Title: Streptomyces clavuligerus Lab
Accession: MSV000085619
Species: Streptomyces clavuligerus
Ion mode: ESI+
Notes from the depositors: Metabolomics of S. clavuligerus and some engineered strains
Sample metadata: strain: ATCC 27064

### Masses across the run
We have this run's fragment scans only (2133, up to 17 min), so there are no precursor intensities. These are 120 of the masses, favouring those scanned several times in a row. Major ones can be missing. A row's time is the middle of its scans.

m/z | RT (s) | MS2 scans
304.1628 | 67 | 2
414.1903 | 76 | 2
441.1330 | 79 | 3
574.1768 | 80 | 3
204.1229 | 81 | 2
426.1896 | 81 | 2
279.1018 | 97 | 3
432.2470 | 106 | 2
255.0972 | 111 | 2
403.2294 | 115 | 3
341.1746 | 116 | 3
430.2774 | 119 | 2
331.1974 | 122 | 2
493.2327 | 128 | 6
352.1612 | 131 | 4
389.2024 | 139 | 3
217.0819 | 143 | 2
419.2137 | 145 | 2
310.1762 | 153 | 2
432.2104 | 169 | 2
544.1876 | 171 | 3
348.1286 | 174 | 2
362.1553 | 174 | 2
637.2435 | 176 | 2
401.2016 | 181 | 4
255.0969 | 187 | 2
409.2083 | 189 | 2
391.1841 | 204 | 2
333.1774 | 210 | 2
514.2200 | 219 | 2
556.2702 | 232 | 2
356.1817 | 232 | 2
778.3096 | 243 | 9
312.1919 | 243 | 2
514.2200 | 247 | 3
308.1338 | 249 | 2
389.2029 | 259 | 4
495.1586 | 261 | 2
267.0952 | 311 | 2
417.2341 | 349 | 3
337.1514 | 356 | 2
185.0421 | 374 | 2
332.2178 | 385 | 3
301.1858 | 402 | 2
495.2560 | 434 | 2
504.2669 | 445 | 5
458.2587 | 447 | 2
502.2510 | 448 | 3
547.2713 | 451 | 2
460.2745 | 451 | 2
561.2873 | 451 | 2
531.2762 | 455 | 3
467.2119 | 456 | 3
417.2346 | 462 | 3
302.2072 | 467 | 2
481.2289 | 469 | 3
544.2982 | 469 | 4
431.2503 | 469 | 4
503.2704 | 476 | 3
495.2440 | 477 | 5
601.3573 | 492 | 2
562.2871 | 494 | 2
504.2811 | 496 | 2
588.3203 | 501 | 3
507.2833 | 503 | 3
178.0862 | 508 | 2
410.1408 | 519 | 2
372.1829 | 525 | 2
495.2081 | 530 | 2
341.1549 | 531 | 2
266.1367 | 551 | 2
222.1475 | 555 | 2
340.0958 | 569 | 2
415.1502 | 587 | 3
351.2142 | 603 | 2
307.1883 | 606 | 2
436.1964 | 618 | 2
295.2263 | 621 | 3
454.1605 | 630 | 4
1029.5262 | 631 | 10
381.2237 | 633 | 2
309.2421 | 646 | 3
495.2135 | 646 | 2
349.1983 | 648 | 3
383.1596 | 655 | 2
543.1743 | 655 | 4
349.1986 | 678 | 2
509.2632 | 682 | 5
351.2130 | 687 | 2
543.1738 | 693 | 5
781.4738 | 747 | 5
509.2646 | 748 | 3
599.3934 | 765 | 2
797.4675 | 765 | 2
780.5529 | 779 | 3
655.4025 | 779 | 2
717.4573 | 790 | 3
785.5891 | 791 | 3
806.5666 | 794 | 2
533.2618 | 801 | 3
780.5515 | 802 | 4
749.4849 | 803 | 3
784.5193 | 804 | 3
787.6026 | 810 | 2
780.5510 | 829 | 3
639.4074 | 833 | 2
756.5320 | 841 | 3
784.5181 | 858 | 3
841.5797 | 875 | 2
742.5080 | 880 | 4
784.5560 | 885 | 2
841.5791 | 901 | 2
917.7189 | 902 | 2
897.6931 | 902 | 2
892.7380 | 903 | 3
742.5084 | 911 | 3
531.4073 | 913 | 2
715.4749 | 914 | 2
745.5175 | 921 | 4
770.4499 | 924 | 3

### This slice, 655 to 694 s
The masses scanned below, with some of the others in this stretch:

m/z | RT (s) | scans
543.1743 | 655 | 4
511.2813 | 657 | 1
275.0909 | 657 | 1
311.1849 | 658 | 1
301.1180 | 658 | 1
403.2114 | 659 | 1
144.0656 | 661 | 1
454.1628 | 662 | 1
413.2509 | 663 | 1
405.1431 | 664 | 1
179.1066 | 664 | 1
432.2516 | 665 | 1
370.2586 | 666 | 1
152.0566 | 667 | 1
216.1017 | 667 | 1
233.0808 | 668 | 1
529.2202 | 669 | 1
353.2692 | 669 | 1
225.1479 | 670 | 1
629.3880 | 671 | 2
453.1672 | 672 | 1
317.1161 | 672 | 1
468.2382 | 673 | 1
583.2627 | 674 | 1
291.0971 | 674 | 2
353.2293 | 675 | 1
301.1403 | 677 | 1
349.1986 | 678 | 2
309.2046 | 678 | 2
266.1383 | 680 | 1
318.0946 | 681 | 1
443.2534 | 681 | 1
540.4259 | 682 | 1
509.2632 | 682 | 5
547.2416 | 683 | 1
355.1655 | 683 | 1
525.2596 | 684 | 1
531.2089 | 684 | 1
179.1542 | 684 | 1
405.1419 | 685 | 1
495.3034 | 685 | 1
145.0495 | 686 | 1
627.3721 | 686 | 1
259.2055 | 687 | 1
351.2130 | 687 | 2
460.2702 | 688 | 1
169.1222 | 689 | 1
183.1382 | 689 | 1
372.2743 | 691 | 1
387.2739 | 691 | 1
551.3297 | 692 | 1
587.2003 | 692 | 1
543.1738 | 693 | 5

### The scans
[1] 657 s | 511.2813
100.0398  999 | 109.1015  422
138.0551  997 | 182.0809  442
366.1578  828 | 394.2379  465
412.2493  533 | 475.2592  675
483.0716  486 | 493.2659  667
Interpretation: Ion C29H39N2O6+, likely [M+H]+ of C29H38N2O6; structure open. (p = 0.95).
Peak assignments: 475.2592 = C29H35N2O4+ (2 H2O lost) | 412.2493 = C25H34NO4+ (C4H5NO2 lost) | 394.2379 = C25H32NO3+ (C4H7NO3 lost) | 366.1578 = C21H22N2O4+• | 182.0809 = C9H12NO3+ | 138.0551 = C7H8NO2+ | 109.1015 = C8H13+ | 100.0398 = C4H6NO2+

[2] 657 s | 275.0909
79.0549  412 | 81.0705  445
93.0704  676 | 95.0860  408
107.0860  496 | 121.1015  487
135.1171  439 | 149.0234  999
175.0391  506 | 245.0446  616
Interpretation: Likely calcium adduct ion: CaC9H19N2O5+. (p = 0.63)

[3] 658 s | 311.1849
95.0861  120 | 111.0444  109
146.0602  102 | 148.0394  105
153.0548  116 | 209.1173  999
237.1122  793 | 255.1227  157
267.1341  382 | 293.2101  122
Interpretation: Ion formula probably C17H27O5+. (p = 0.81).
Peak assignments: 255.1227 = C13H19O5+ (C4H8 lost) | 237.1122 = C13H17O4+ (C4H10O lost) | 209.1173 = C12H17O3+ (C5H10O2 lost) | 153.0548 = C8H9O3+ (C9H18O2 lost) | 111.0444 = C6H7O2+ | 95.0861 = C7H11+

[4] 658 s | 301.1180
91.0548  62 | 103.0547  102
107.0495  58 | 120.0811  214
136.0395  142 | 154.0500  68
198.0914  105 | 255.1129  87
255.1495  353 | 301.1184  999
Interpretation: Ion C16H17N2O4+, likely [M+H]+ of C16H16N2O4; structure open. (p = 0.87). Class: Carboxylic acids and derivatives.
Peak assignments: 301.1184 = C16H17N2O4+ precursor | 255.1129 = C15H15N2O2+ (CH2O2 lost) | 198.0914 = C13H12NO+ (C3H5NO3 lost) | 154.0500 = C7H8NO3+ (C9H9NO lost) | 136.0395 = C7H6NO2+ (C9H11NO2 lost) | 120.0811 = C8H10N+ (C8H7NO4 lost) | 107.0495 = C7H7O+ (C9H10N2O3 lost) | 103.0547 = C8H7+ (C8H10N2O4 lost) | 91.0548 = C7H7+

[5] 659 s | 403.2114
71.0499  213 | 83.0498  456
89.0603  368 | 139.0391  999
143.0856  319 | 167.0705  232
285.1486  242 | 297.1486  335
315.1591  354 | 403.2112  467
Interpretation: [M+H]+ of C23H30O6; probably Citreoviridin, COc1cc(=O)oc(C=CC=CC=CC(C)=CC2(C)OC(C)C(C)(O)C2O)c1C or a near isomer. (p = 0.85).
Possible structures for C23H30O6 [M+H]+ (probability): 49% Citreoviridin, COc1cc(=O)oc(C=CC=CC=CC(C)=CC2(C)OC(C)C(C)(O)C2O)c1C | 24% Citreoviridin 1b, COc1cc(C=CC=CC=CC(C)=CC2(C)OC(C)C(C)(O)C2O)oc(=O)c1C | 27% other
Peak assignments: 403.2112 = C23H31O6+ precursor | 315.1591 = C19H23O4+ (C4H8O2 lost) | 297.1486 = C19H21O3+ (C4H10O3 lost) | 285.1486 = C18H21O3+ (C5H10O3 lost) | 167.0705 = C9H11O3+ | 143.0856 = C11H11+ | 139.0391 = C7H7O3+ | 83.0498 = C5H7O+ | 71.0499 = C4H7O+

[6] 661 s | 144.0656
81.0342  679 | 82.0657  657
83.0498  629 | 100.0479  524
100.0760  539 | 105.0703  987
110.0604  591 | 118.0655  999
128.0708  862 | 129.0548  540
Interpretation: Composition C6H10NO3+; not identified further.

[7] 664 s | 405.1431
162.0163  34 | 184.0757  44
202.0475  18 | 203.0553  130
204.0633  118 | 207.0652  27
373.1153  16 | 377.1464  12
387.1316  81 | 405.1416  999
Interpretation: Unassigned.

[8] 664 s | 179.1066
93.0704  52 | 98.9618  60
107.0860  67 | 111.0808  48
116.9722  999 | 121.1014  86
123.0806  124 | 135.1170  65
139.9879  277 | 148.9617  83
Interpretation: Composition C11H15O2+; not identified further. Some main peaks are unassigned, so the spectrum may be mixed.

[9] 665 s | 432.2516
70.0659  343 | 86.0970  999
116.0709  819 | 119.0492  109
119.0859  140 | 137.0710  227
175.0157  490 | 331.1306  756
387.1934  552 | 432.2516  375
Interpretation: Small ions: 137.0710 C7H9N2O+, 119.0859 C9H11+, 116.0709 C5H10NO2+, 86.0970 C5H12N+. Often a marker: 86.0970 (leucine or isoleucine immonium); isomers are possible.

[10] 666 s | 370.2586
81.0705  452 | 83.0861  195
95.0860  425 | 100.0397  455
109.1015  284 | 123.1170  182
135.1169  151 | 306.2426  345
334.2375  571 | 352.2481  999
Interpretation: Ion C20H36NO5+, likely [M+H]+ of C20H35NO5; structure open. (p = 0.80).
Peak assignments: 352.2481 = C20H34NO4+ (H2O lost) | 334.2375 = C20H32NO3+ (2 H2O lost) | 306.2426 = C19H32NO2+ (CH2O2 + H2O lost) | 135.1169 = C10H15+ | 123.1170 = C9H15+ | 109.1015 = C8H13+ | 100.0397 = C4H6NO2+ | 95.0860 = C7H11+ | 83.0861 = C6H11+ | 81.0705 = C6H9+

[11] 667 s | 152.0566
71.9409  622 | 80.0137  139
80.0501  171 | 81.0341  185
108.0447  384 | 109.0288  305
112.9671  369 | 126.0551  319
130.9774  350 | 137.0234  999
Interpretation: Small ions: 109.0288 C6H5O2+, 108.0447 C6H6NO+.

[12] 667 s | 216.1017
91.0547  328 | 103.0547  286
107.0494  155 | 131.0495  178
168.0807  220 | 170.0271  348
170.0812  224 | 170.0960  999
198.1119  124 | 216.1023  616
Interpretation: [M+H]+ of C13H13NO2; best candidate, uncertain: 3-phenyl-2-pyrrolylpropanoic acid, O=C(O)C(Cc1ccccc1)n1cccc1. (p = 0.65). Class: Phenylpropanoic acids.
Possible structures for C13H13NO2 [M+H]+ (probability): 65% 3-phenyl-2-pyrrolylpropanoic acid, O=C(O)C(Cc1ccccc1)n1cccc1 | 3% [2-phenyl-2-(1H-pyrrol-3-yl)ethyl] formate, O=COCC(c1ccccc1)c1cc[nH]c1 | 32% other
Peak assignments: 216.1023 = C13H14NO2+ precursor | 170.0960 = C12H12N+ (CH2O2 lost) | 168.0807 = C12H10N+ (CH4O2 lost) | 131.0495 = C9H7O+ (C4H7NO lost) | 107.0494 = C7H7O+ (C6H7NO lost) | 103.0547 = C8H7+ (C5H7NO2 lost) | 91.0547 = C7H7+ (C6H7NO2 lost)

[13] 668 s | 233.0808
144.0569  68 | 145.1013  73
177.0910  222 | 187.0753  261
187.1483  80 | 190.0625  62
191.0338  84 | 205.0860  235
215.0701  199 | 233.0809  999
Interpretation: Ion C13H13O4+, likely [M+H]+ of C13H12O4; structure open. (p = 0.85).
Peak assignments: 233.0809 = C13H13O4+ precursor | 215.0701 = C13H11O3+ (H2O lost) | 205.0860 = C12H13O3+ (CO lost) | 191.0338 = C10H7O4+ (C3H6 lost) | 190.0625 = C11H10O3+• | 187.0753 = C12H11O2+ (CH2O2 lost) | 177.0910 = C11H13O2+ (C2O2 lost) | 145.1013 = C11H13+ (C2O4 lost) | 144.0569 = C10H8O+•

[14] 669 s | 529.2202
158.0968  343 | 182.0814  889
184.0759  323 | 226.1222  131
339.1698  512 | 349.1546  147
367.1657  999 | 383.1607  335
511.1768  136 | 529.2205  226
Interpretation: Small ions: 158.0968 C11H12N+.

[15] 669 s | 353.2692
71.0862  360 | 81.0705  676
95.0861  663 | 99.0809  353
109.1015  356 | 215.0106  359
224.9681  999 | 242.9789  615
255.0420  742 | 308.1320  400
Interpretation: Small ions: 109.1015 C8H13+, 99.0809 C6H11O+, 95.0861 C7H11+, 81.0705 C6H9+.

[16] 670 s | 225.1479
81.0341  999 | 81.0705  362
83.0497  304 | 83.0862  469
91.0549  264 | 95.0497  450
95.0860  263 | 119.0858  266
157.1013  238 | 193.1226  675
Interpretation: Ion C13H21O3+, likely [M+H]+ of C13H20O3; structure open. (p = 0.82). Class: Fatty Acyls.
Possible structures for C13H20O3 [M+H]+ (probability): 17% methyl 8-(furan-2-yl)octanoate, COC(=O)CCCCCCCc1ccco1 | 83% other
Peak assignments: 193.1226 = C12H17O2+ (CH4O lost) | 157.1013 = C12H13+ | 119.0858 = C9H11+ (C4H10O3 lost) | 95.0860 = C7H11+ (C6H10O3 lost) | 95.0497 = C6H7O+ (C7H14O2 lost) | 91.0549 = C7H7+ (C6H14O3 lost) | 83.0862 = C6H11+ (C7H10O3 lost) | 83.0497 = C5H7O+ (C8H14O2 lost) | 81.0705 = C6H9+ (C7H12O3 lost) | 81.0341 = C5H5O+ (C8H16O2 lost)

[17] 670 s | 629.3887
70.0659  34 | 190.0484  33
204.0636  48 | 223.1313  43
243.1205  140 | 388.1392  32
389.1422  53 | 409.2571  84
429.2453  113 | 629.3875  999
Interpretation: No annotation.

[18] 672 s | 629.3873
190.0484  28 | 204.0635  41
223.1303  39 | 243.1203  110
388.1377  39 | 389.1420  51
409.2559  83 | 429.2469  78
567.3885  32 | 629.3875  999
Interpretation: Ion formula probably C29H53N6O9+. This spectrum alone may not be enough to confirm it. (p = 0.63).
Peak assignments: 629.3875 = C29H53N6O9+ precursor | 567.3885 = C28H51N6O6+ (CH2O3 lost) | 429.2469 = C18H33N6O6+ | 389.1420 = C13H21N6O8+ | 243.1203 = C8H15N6O3+

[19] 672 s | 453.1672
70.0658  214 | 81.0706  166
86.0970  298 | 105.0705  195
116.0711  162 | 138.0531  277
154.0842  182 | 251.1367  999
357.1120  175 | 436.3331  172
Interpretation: Small ions: 116.0711 C5H10NO2+, 105.0705 C8H9+, 86.0970 C5H12N+. Often a marker: 86.0970 (leucine or isoleucine immonium); isomers are possible.

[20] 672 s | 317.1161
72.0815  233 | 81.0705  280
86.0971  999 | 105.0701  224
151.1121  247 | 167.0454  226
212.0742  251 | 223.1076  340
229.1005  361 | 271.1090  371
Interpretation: Small ions: 151.1121 C10H15O+, 105.0701 C8H9+, 86.0971 C5H12N+, 81.0705 C6H9+. Often a marker: 86.0971 (leucine or isoleucine immonium); isomers are possible.

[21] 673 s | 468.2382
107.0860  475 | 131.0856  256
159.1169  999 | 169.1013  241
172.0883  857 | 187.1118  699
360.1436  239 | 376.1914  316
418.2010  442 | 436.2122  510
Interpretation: Composition C27H34NO6+; not identified further. (p = 0.99).
Possible structures for C27H37NO8 [M+H-2H2O]+ (probability): 16% COC1CCC=C(C)C(=O)NC2=CC(=O)C(=O)C(=C2O)C2OC(C(C)C=C(C)C1O)C(OC)CC2C | 84% other
Peak assignments: 436.2122 = C26H30NO5+ (CH4O lost) | 418.2010 = C26H28NO4+ | 376.1914 = C24H26NO3+ (C3H8O3 lost) | 187.1118 = C13H15O+ | 172.0883 = C12H12O+• | 169.1013 = C13H13+ | 159.1169 = C12H15+ | 131.0856 = C10H11+ | 107.0860 = C8H11+

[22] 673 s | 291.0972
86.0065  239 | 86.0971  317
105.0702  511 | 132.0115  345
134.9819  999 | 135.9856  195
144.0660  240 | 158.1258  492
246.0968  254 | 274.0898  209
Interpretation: Small ions: 144.0660 C6H10NO3+, 105.0702 C8H9+, 86.0971 C5H12N+. Often a marker: 86.0971 (leucine or isoleucine immonium); isomers are possible.

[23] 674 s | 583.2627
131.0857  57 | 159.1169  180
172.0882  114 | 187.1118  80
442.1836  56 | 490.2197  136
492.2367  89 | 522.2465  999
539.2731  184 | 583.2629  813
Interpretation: Neutral formula C29H40N2O9 ([M+Na]+); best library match Geldanamycin, SMILES COc1c(O)cc2c(O)c1C=C(C)CC(OC)C(O)C(C)C=C(C)C(OC(N)=O)C(OC)C=CC=C(C)C(=O)N2.
Peak assignments: 583.2629 = C29H40N2NaO9+ precursor | 539.2731 = C28H40N2NaO7+ (CO2 lost) | 522.2465 = C28H37NNaO7+ (CH3NO2 lost) | 492.2367 = C27H35NNaO6+ (C2H5NO3 lost) | 490.2197 = C27H33NNaO6+ (C2H7NO3 lost) | 442.1836 = C22H29NNaO7+ (C7H11NO2 lost) | 187.1118 = C13H15O+ | 172.0882 = C12H12O+• | 159.1169 = C12H15+ | 131.0857 = C10H11+

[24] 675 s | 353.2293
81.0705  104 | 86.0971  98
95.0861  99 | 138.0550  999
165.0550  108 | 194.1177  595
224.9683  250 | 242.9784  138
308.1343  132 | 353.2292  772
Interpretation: Small ions: 138.0550 C7H8NO2+, 95.0861 C7H11+, 81.0705 C6H9+.

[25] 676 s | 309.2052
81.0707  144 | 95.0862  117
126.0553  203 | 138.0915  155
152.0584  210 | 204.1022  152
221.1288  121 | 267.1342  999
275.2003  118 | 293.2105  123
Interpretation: Ion formula probably C18H29O4+. A better scan would help confirm this. Some main peaks are unassigned, so the spectrum may be mixed.

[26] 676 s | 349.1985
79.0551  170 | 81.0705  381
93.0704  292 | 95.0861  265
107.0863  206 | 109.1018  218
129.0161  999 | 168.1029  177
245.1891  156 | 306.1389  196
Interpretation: Small ions: 109.1018 C8H13+, 95.0861 C7H11+, 93.0704 C7H9+, 81.0705 C6H9+.

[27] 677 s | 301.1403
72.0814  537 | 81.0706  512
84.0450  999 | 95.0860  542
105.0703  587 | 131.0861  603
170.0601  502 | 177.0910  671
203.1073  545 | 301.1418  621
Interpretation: Small ions: 131.0861 C10H11+, 105.0703 C8H9+, 95.0860 C7H11+, 84.0450 C4H6NO+, 72.0814 C4H10N+. Often a marker: 84.0450 (glutamate or glutamine fragment); isomers are possible.

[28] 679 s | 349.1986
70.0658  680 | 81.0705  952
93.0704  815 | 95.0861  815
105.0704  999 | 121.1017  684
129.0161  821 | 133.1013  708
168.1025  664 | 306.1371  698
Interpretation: Small ions: 168.1025 C9H14NO2+, 133.1013 C10H13+, 121.1017 C9H13+, 105.0704 C8H9+, 95.0861 C7H11+, 93.0704 C7H9+, 81.0705 C6H9+.

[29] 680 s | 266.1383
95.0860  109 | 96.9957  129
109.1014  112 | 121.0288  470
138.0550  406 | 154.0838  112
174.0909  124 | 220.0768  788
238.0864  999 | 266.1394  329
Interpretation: Small ions: 138.0550 C7H8NO2+, 109.1014 C8H13+, 95.0860 C7H11+.

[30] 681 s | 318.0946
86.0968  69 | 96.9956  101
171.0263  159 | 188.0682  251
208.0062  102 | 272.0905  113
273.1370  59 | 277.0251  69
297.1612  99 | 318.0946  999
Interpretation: Ion C14H17NNaO6+, likely [M+Na]+ of C14H17NO6; structure open. (p = 0.79).
Possible structures for C14H17NO6 [M+Na]+ (probability): 14% CC(C)OC(=O)c1cc(C(=O)OC(C)C)cc([N+](=O)[O-])c1 | 5% O=C(O)CCC(C(=O)O)N1C(=O)C2C3CCC(C3)C2C1=O | 81% other
Peak assignments: 318.0946 = C14H17NNaO6+ precursor | 272.0905 = C13H15NNaO4+ (CH2O2 lost) | 188.0682 = C9H11NNaO2+ (C5H6O4 lost) | 171.0263 = C5H8NaO5+ (C9H9NO lost) | 86.0968 = C5H12N+

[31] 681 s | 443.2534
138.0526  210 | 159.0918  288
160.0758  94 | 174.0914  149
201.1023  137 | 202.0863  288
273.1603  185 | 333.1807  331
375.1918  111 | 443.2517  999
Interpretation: Losses from the precursor: C5H8 to 375.1918. Small ions: 160.0758 C10H10NO+, 159.0918 C10H11N2+. Often a marker: 159.0918 (tryptophan immonium); isomers are possible. Ranked ion formulas (unconfirmed): C25H35N2O5+, score 0.45.

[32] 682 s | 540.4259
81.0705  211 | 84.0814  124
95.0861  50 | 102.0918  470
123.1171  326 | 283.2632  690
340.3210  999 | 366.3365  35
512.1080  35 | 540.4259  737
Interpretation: Composition C31H58NO6+; not identified further. (p = 0.99). Class: Fatty Acyls.
Peak assignments: 540.4259 = C31H58NO6+ precursor | 340.3210 = C21H42NO2+ | 283.2632 = C18H35O2+ | 123.1171 = C9H15+ | 102.0918 = C5H12NO+ | 95.0861 = C7H11+ | 84.0814 = C5H10N+ | 81.0705 = C6H9+

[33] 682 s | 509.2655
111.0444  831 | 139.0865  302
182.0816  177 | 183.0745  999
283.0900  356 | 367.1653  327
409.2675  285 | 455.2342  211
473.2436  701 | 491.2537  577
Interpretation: Ion C29H37N2O6+, likely [M+H]+ of C29H36N2O6; structure open. A better scan would help confirm this. (p = 0.89).
Peak assignments: 491.2537 = C29H35N2O5+ (H2O lost) | 473.2436 = C29H33N2O4+ (2 H2O lost) | 455.2342 = C29H31N2O3+ (3 H2O lost) | 367.1653 = C21H23N2O4+ (C8H14O2 lost) | 182.0816 = C9H12NO3+ | 139.0865 = C7H11N2O+ | 111.0444 = C6H7O2+

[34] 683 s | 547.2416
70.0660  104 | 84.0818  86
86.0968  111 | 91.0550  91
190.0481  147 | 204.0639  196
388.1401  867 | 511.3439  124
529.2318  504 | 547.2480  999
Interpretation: Losses from the precursor: H2O to 529.2318. Small ions: 86.0968 C5H12N+.

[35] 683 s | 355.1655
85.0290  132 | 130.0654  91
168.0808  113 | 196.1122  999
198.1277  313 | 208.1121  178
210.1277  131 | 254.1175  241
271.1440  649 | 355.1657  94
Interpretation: Ion C20H23N2O4+, likely [M+H]+ of C20H22N2O4; structure open. (p = 0.97).
Peak assignments: 355.1657 = C20H23N2O4+ precursor | 271.1440 = C16H19N2O2+ (C4H4O2 lost) | 254.1175 = C16H16NO2+ (C4H7NO2 lost) | 210.1277 = C15H16N+ (C5H7NO4 lost) | 208.1121 = C15H14N+ (C5H9NO4 lost) | 198.1277 = C14H16N+ (C6H7NO4 lost) | 196.1122 = C14H14N+ (C6H9NO4 lost) | 168.0808 = C12H10N+ (C8H13NO4 lost) | 130.0654 = C9H8N+ | 85.0290 = C4H5O2+

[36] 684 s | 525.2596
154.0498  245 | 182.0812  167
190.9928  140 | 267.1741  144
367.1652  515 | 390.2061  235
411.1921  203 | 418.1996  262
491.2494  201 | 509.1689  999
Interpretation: Ion formula probably C29H37N2O7+. A better scan would help confirm this. (p = 0.78).
Peak assignments: 418.1996 = C23H30O7+• | 411.1921 = C23H27N2O5+ (C6H10O2 lost) | 390.2061 = C25H28NO3+ (C4H9NO4 lost) | 367.1652 = C21H23N2O4+ (C8H14O3 lost) | 267.1741 = C19H23O+ | 182.0812 = C9H12NO3+ | 154.0498 = C7H8NO3+

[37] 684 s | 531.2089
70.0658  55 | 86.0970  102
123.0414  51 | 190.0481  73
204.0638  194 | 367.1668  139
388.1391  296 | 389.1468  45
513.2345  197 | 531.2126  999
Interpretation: Small ions: 86.0970 C5H12N+. Often a marker: 86.0970 (leucine or isoleucine immonium); isomers are possible.

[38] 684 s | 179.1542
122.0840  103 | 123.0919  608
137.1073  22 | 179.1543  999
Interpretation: Ion C11H19N2+, likely [M+H]+ of C11H18N2; structure open. (p = 0.93). Class: Diazines.
Possible structures for C11H18N2 [M+H]+ (probability): 10% Cc1cnc(C)c(CCC(C)C)n1 | 5% 2,5-Dimethyl-3-(2-methylbutyl)pyrazine, CCC(C)Cc1nc(C)cnc1C | 85% other
Peak assignments: 179.1543 = C11H19N2+ precursor | 123.0919 = C7H11N2+ (C4H8 lost) | 122.0840 = C7H10N2+•

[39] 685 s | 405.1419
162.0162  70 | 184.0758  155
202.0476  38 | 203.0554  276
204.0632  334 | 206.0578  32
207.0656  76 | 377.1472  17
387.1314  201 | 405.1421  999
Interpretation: Losses from the precursor: H2O to 387.1314. Ranked ion formulas (unconfirmed): C21H22N2NaO5+, score 0.67. If right, neutral C21H22N2O5, [M+Na]+. Assuming C21H22N2NaO5+: fragment formulas: 387.1314 C21H20N2NaO4+, 377.1472 C20H22N2NaO4+, 207.0656 C11H11O4+, 206.0578 C12H9NNaO+, 204.0632 C9H11NNaO3+, 202.0476 C9H9NNaO3+, 184.0758 C12H10NO+, 162.0162 C6H5NNaO3+.

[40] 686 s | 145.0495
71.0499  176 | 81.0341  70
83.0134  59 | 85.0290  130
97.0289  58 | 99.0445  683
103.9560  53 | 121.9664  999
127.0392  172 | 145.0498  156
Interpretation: Composition C6H9O4+; not identified further. (p = 1.00).
Peak assignments: 145.0498 = C6H9O4+ precursor | 127.0392 = C6H7O3+ (H2O lost) | 99.0445 = C5H7O2+ (CH2O2 lost) | 97.0289 = C5H5O2+ (CH4O2 lost) | 85.0290 = C4H5O2+ (C2H4O2 lost) | 83.0134 = C4H3O2+ (C2H6O2 lost) | 81.0341 = C5H5O+ (CH2O2 + H2O lost) | 71.0499 = C4H7O+ (C2H2O3 lost)

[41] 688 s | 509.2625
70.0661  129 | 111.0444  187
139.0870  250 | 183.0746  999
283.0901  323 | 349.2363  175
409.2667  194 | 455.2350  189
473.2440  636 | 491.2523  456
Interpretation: Ion formula probably C29H37N2O6+. A better scan would help confirm this. (p = 0.56).
Peak assignments: 473.2440 = C29H33N2O4+ (2 H2O lost) | 455.2350 = C29H31N2O3+ (3 H2O lost) | 139.0870 = C7H11N2O+ | 111.0444 = C6H7O2+ | 70.0661 = C4H8N+

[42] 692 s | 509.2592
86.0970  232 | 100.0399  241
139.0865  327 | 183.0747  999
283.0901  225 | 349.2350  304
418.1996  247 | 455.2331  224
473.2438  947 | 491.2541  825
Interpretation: Small ions: 139.0865 C7H11N2O+, 100.0399 C4H6NO2+, 86.0970 C5H12N+. Often a marker: 86.0970 (leucine or isoleucine immonium); isomers are possible.

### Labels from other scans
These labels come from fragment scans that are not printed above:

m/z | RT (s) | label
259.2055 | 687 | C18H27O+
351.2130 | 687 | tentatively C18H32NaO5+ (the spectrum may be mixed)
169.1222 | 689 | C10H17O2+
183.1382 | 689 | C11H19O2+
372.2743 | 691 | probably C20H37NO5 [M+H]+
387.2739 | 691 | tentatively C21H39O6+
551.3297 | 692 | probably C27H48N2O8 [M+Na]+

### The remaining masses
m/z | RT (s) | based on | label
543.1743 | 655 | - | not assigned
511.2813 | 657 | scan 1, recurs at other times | probably C29H38N2O6 [M+H]+ (perhaps background, or a peak's tail)
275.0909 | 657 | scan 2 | probably a calcium adduct ion
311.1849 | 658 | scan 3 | tentatively C17H27O5+
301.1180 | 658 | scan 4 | probably C16H16N2O4 [M+H]+
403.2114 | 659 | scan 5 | likely Citreoviridin or an isomer, C23H30O6 [M+H]+
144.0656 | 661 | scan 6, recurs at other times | probably C6H10NO3+ (perhaps background, or a peak's tail)
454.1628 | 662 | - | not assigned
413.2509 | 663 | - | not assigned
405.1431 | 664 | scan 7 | not assigned
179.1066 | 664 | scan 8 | probably C11H15O2+ (the spectrum may be mixed)
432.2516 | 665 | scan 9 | not assigned
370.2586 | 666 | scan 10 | probably C20H35NO5 [M+H]+
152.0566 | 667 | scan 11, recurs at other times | not assigned (perhaps background, or a peak's tail)
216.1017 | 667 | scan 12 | tentatively 3-phenyl-2-pyrrolylpropanoic acid, C13H13NO2 [M+H]+
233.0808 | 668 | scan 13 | probably C13H12O4 [M+H]+
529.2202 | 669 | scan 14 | not assigned
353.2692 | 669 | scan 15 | not assigned
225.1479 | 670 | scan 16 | probably C13H20O3 [M+H]+
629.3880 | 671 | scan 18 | tentatively C29H53N6O9+
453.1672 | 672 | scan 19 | not assigned
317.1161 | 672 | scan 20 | not assigned
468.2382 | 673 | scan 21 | C27H34NO6+
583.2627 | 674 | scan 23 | putatively Geldanamycin, C29H40N2O9 [M+Na]+
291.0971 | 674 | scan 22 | not assigned
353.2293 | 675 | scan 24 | not assigned
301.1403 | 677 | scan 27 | not assigned
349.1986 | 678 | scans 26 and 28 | not assigned
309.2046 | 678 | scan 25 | tentatively C18H29O4+ (the spectrum may be mixed)
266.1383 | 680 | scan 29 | not assigned
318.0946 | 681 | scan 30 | probably C14H17NO6 [M+Na]+
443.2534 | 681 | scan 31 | not assigned
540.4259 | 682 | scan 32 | C31H58NO6+
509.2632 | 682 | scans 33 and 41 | probably C29H36N2O6 [M+H]+
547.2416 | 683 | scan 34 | not assigned
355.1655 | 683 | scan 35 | probably C20H22N2O4 [M+H]+
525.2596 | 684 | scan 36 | tentatively C29H37N2O7+
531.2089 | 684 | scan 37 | not assigned
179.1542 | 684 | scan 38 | probably C11H18N2 [M+H]+
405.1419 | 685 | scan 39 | not assigned
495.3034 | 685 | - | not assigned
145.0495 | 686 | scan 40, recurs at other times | C6H9O4+ (perhaps background, or a peak's tail)
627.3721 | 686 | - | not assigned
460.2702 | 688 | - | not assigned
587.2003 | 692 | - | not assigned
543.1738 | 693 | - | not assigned